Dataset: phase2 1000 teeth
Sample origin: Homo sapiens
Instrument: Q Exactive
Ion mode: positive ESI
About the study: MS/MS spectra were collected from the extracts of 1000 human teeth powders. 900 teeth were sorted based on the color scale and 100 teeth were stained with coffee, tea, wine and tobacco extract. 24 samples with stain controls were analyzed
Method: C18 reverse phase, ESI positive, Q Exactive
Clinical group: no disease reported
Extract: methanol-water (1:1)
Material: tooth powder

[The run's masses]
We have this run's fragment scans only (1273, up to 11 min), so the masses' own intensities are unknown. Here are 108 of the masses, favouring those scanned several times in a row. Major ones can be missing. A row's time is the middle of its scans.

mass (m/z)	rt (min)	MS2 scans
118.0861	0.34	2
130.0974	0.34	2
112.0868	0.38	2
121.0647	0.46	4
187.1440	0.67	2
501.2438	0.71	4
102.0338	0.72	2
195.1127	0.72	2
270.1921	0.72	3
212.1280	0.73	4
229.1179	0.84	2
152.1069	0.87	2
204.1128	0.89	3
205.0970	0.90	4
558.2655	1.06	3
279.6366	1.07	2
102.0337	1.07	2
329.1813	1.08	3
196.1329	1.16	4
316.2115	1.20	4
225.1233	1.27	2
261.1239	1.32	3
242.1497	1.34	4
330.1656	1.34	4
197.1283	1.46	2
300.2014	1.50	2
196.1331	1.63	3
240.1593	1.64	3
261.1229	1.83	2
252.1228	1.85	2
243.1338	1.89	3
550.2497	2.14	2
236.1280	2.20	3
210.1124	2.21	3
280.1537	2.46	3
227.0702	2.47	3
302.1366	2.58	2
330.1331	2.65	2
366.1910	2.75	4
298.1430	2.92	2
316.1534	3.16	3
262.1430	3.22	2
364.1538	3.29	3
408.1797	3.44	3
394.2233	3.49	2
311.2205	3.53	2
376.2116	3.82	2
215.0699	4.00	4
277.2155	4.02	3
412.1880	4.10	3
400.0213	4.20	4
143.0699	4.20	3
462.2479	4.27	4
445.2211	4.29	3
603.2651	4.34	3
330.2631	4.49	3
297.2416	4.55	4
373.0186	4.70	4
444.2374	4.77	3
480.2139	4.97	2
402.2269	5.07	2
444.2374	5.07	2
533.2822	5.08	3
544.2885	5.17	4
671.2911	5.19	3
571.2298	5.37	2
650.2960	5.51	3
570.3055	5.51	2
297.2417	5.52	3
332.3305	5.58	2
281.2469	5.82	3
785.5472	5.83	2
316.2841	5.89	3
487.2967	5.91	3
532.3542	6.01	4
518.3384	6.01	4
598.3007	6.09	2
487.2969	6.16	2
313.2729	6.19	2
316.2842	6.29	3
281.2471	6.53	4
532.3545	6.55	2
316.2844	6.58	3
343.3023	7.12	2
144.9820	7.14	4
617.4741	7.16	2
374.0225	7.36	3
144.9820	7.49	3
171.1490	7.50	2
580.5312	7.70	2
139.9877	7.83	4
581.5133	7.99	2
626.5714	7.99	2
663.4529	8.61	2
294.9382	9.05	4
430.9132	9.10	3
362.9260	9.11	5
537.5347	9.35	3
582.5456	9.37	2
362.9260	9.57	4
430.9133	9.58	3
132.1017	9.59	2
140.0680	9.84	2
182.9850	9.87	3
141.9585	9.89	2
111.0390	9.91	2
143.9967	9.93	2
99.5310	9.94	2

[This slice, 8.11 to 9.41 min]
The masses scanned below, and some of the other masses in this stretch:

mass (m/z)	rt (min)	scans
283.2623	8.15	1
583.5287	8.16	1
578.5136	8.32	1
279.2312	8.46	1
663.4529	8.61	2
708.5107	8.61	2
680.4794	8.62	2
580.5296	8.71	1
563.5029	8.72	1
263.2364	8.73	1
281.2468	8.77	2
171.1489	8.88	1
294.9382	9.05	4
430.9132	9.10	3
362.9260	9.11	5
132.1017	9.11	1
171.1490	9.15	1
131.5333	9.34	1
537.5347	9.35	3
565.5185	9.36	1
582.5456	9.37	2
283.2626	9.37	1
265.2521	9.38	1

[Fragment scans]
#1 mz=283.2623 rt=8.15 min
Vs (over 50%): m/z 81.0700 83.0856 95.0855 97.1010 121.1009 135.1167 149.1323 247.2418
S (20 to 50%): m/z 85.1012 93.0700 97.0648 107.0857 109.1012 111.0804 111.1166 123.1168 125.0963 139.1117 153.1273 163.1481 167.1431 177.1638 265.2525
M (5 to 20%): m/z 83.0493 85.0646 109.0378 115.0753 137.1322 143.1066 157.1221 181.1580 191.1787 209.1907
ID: The ion is C18H35O2+.
Assigned peaks:
  81.0700 = C6H9+
  83.0493 = C5H7O+
  83.0856 = C6H11+
  85.0646 = C5H9O+
  85.1012 = C6H13+
  93.0700 = C7H9+
  95.0855 = C7H11+
  97.0648 = C6H9O+
  97.1010 = C7H13+
  107.0857 = C8H11+
  109.1012 = C8H13+
  111.0804 = C7H11O+
  111.1166 = C8H15+
  115.0753 = C6H11O2+
  121.1009 = C9H13+
  123.1168 = C9H15+
  125.0963 = C8H13O+
  135.1167 = C10H15+
  137.1322 = C10H17+
  139.1117 = C9H15O+
  143.1066 = C8H15O2+
  149.1323 = C11H17+
  153.1273 = C10H17O+
  157.1221 = C9H17O2+
  167.1431 = C11H19O+
  181.1580 = C12H21O+
  209.1907 = C14H25O+ (C4H10O lost)
  247.2418 = C18H31+ (2 H2O lost)
  265.2525 = C18H33O+ (H2O lost)

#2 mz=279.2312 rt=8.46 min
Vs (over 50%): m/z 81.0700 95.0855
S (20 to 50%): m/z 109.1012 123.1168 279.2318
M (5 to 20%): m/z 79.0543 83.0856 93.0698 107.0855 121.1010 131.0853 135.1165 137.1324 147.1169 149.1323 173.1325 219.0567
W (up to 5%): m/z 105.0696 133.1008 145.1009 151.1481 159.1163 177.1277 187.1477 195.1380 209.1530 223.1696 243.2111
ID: FA 18:3, C18H30O2, [M+H]+ (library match). The chain is known only by its carbons and double bonds. Class: fatty acid.
Assigned peaks:
  79.0543 = C6H7+
  81.0700 = C6H9+
  83.0856 = C6H11+
  93.0698 = C7H9+
  95.0855 = C7H11+
  105.0696 = C8H9+
  107.0855 = C8H11+
  109.1012 = C8H13+
  121.1010 = C9H13+
  123.1168 = C9H15+
  131.0853 = C10H11+
  133.1008 = C10H13+
  135.1165 = C10H15+
  137.1324 = C10H17+
  145.1009 = C11H13+
  147.1169 = C11H15+
  149.1323 = C11H17+
  151.1481 = C11H19+
  177.1277 = C12H17O+
  195.1380 = C12H19O2+ (C6H12 lost)
  209.1530 = C13H21O2+ (C5H10 lost)
  223.1696 = C14H23O2+ (C4H8 lost)
  279.2318 = C18H31O2+ precursor

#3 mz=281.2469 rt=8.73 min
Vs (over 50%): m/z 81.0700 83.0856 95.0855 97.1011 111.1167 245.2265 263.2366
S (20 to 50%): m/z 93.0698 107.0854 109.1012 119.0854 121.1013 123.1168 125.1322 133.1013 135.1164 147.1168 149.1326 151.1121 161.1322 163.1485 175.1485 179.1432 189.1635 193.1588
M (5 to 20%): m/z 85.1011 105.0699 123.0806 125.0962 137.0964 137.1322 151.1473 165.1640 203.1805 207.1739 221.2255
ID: C18H33O2+; most likely C18H32O2 as [M+H]+. No structure assigned. Likely class: Fatty Acyls.
Assigned peaks:
  81.0700 = C6H9+
  83.0856 = C6H11+
  85.1011 = C6H13+
  93.0698 = C7H9+
  95.0855 = C7H11+
  97.1011 = C7H13+
  105.0699 = C8H9+
  107.0854 = C8H11+
  109.1012 = C8H13+
  111.1167 = C8H15+
  119.0854 = C9H11+
  121.1013 = C9H13+
  123.0806 = C8H11O+
  123.1168 = C9H15+
  125.0962 = C8H13O+
  125.1322 = C9H17+
  133.1013 = C10H13+
  135.1164 = C10H15+
  137.0964 = C9H13O+
  137.1322 = C10H17+
  147.1168 = C11H15+
  149.1326 = C11H17+
  151.1121 = C10H15O+
  151.1473 = C11H19+
  163.1485 = C12H19+
  165.1640 = C12H21+
  179.1432 = C12H19O+
  193.1588 = C13H21O+ (C5H12O lost)
  207.1739 = C14H23O+ (C4H10O lost)
  221.2255 = C16H29+ (C2H4O2 lost)
  245.2265 = C18H29+ (2 H2O lost)
  263.2366 = C18H31O+ (H2O lost)

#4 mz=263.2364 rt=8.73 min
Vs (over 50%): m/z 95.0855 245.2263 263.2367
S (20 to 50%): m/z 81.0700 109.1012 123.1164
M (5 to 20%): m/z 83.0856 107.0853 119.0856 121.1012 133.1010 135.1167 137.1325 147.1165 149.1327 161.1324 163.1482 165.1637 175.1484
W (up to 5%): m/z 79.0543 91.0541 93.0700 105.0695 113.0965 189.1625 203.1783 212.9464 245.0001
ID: Appears at about the same time as scan 3, and the two masses fit one molecule, C18H32O2, as [M+H]+ there and [M+H-H2O]+ here. That would make the ion C18H31O+.
Assigned peaks:
  79.0543 = C6H7+
  81.0700 = C6H9+
  83.0856 = C6H11+
  91.0541 = C7H7+
  93.0700 = C7H9+
  95.0855 = C7H11+
  105.0695 = C8H9+
  107.0853 = C8H11+
  109.1012 = C8H13+
  113.0965 = C7H13O+
  119.0856 = C9H11+
  121.1012 = C9H13+
  123.1164 = C9H15+
  133.1010 = C10H13+
  135.1167 = C10H15+
  137.1325 = C10H17+
  147.1165 = C11H15+
  149.1327 = C11H17+
  161.1324 = C12H17+
  163.1482 = C12H19+
  165.1637 = C12H21+ (C6H10O lost)
  175.1484 = C13H19+ (C5H12O lost)
  203.1783 = C15H23+ (C3H8O lost)
  245.2263 = C18H29+ (H2O lost)
  263.2367 = C18H31O+ precursor

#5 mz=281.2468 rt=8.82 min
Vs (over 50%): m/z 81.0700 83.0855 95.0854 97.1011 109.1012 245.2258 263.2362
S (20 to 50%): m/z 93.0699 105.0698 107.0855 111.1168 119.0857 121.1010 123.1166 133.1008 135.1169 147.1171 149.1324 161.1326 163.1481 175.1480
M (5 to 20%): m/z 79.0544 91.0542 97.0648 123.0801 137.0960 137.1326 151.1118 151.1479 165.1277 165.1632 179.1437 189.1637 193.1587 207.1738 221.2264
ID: The ion is C18H33O2+. Likely class: Fatty Acyls.
Assigned peaks:
  79.0544 = C6H7+
  81.0700 = C6H9+
  83.0855 = C6H11+
  91.0542 = C7H7+
  93.0699 = C7H9+
  95.0854 = C7H11+
  97.0648 = C6H9O+
  97.1011 = C7H13+
  105.0698 = C8H9+
  107.0855 = C8H11+
  109.1012 = C8H13+
  111.1168 = C8H15+
  119.0857 = C9H11+
  121.1010 = C9H13+
  123.0801 = C8H11O+
  123.1166 = C9H15+
  133.1008 = C10H13+
  135.1169 = C10H15+
  137.0960 = C9H13O+
  137.1326 = C10H17+
  147.1171 = C11H15+
  149.1324 = C11H17+
  151.1118 = C10H15O+
  151.1479 = C11H19+
  163.1481 = C12H19+
  165.1277 = C11H17O+
  165.1632 = C12H21+
  179.1437 = C12H19O+
  193.1587 = C13H21O+ (C5H12O lost)
  207.1738 = C14H23O+ (C4H10O lost)
  221.2264 = C16H29+ (C2H4O2 lost)
  245.2258 = C18H29+ (2 H2O lost)
  263.2362 = C18H31O+ (H2O lost)

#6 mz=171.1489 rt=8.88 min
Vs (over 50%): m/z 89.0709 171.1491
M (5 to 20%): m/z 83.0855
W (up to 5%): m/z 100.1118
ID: C9H19N2O+; most likely C9H18N2O as [M+H]+. No structure assigned.
Assigned peaks:
  83.0855 = C6H11+ (C3H8N2O lost)
  89.0709 = C3H9N2O+ (C6H10 lost)
  100.1118 = C6H14N+ (C3H5NO lost)
  171.1491 = C9H19N2O+ precursor
Chance of each structure for C9H18N2O [M+H]+:
  2-amino-N-cyclohexylpropanamide, CC(N)C(=O)NC1CCCCC1: 8%
  2-(methylamino)-N-(1-methylcyclopentyl)acetamide, CNCC(=O)NC1(C)CCCC1: 4%
  1-Cyclohexyl-3-ethylurea, CCNC(=O)NC1CCCCC1: 4%
  not listed: 84%

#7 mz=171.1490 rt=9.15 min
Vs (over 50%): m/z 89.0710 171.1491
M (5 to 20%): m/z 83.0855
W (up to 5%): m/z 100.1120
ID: C9H19N2O+; most likely C9H18N2O as [M+H]+. No structure assigned.
Assigned peaks:
  83.0855 = C6H11+ (C3H8N2O lost)
  89.0710 = C3H9N2O+ (C6H10 lost)
  100.1120 = C6H14N+ (C3H5NO lost)
  171.1491 = C9H19N2O+ precursor
Chance of each structure for C9H18N2O [M+H]+:
  2-amino-N-cyclohexylpropanamide, CC(N)C(=O)NC1CCCCC1: 8%
  2-(methylamino)-N-(1-methylcyclopentyl)acetamide, CNCC(=O)NC1(C)CCCC1: 4%
  1-Cyclohexyl-3-ethylurea, CCNC(=O)NC1CCCCC1: 4%
  not listed: 84%

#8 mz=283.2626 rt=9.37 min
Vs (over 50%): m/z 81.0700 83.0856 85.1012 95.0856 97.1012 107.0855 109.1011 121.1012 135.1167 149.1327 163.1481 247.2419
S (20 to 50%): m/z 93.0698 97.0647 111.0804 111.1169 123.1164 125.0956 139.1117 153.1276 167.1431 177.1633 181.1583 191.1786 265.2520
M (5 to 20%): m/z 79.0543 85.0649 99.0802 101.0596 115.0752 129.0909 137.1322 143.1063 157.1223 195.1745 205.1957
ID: The ion is C18H35O2+.
Assigned peaks:
  79.0543 = C6H7+
  81.0700 = C6H9+
  83.0856 = C6H11+
  85.0649 = C5H9O+
  85.1012 = C6H13+
  93.0698 = C7H9+
  95.0856 = C7H11+
  97.0647 = C6H9O+
  97.1012 = C7H13+
  99.0802 = C6H11O+
  101.0596 = C5H9O2+
  107.0855 = C8H11+
  109.1011 = C8H13+
  111.0804 = C7H11O+
  111.1169 = C8H15+
  115.0752 = C6H11O2+
  121.1012 = C9H13+
  123.1164 = C9H15+
  125.0956 = C8H13O+
  129.0909 = C7H13O2+
  135.1167 = C10H15+
  137.1322 = C10H17+
  139.1117 = C9H15O+
  143.1063 = C8H15O2+
  149.1327 = C11H17+
  153.1276 = C10H17O+
  157.1223 = C9H17O2+
  167.1431 = C11H19O+
  181.1583 = C12H21O+
  195.1745 = C13H23O+ (C5H12O lost)
  205.1957 = C15H25+
  247.2419 = C18H31+ (2 H2O lost)
  265.2520 = C18H33O+ (H2O lost)

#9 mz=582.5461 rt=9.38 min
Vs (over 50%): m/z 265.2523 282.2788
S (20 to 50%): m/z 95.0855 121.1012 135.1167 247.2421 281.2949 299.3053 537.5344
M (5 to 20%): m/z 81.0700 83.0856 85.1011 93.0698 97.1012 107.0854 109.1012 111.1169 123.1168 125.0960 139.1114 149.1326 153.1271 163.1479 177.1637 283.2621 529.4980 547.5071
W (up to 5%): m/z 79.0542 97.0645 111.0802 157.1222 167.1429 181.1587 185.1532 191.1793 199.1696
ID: The ion is C36H72NO4+. Likely class: Fatty Acyls.
Assigned peaks:
  81.0700 = C6H9+
  83.0856 = C6H11+
  85.1011 = C6H13+
  93.0698 = C7H9+
  95.0855 = C7H11+
  97.0645 = C6H9O+
  97.1012 = C7H13+
  107.0854 = C8H11+
  109.1012 = C8H13+
  111.0802 = C7H11O+
  111.1169 = C8H15+
  121.1012 = C9H13+
  123.1168 = C9H15+
  125.0960 = C8H13O+
  135.1167 = C10H15+
  139.1114 = C9H15O+
  149.1326 = C11H17+
  153.1271 = C10H17O+
  157.1222 = C9H17O2+
  163.1479 = C12H19+
  167.1429 = C11H19O+
  177.1637 = C13H21+
  181.1587 = C12H21O+
  185.1532 = C11H21O2+
  191.1793 = C14H23+
  199.1696 = C12H23O2+
  247.2421 = C18H31+
  265.2523 = C18H33O+
  282.2788 = C18H36NO+
  283.2621 = C18H35O2+
  529.4980 = C36H65O2+ (2 H2O + NH3 lost)
  547.5071 = C36H67O3+ (H2O + NH3 lost)

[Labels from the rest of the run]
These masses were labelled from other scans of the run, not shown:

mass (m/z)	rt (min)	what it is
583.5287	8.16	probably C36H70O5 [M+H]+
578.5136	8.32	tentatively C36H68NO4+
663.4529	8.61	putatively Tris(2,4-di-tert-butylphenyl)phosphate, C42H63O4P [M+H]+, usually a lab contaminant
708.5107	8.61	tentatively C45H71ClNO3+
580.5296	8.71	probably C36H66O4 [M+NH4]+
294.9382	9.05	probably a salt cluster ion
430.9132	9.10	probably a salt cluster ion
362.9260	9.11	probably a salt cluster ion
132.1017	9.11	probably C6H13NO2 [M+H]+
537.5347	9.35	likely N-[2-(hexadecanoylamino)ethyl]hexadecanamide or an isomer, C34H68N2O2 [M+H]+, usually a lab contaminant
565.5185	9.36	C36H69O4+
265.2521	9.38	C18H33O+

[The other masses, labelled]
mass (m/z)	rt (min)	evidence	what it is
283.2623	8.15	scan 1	C18H35O2+
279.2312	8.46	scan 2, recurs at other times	putatively FA 18:3, C18H30O2 [M+H]+ (perhaps background, or a peak's tail)
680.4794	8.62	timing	probably [M+NH4]+ of the molecule that gives 663.4529 (putatively Tris(2,4-di-tert-butylphenyl)phosphate), usually a lab contaminant
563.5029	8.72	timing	probably [M+H]+ of the molecule that gives 580.5296 (C36H66O4)
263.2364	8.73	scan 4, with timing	probably [M+H-H2O]+ of the molecule that gives 281.2468 (C18H32O2)
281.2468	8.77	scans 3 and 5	probably C18H32O2 [M+H]+
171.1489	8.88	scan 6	probably C9H18N2O [M+H]+
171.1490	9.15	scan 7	probably C9H18N2O [M+H]+
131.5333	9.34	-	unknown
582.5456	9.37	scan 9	C36H72NO4+
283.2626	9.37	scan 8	C18H35O2+

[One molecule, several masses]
- At 8.61 min, 2 masses probably come from one molecule, putatively Tris(2,4-di-tert-butylphenyl)phosphate (C42H63O4P), usually a lab contaminant: 663.4529 [M+H]+ and 680.4794 [M+NH4]+.
- At 8.71 min, 2 masses probably come from one molecule, C36H66O4: 580.5296 [M+NH4]+ and 563.5029 [M+H]+.
- At 8.77 min, 2 masses probably come from one molecule, C18H32O2: 281.2468 [M+H]+ and 263.2364 [M+H-H2O]+.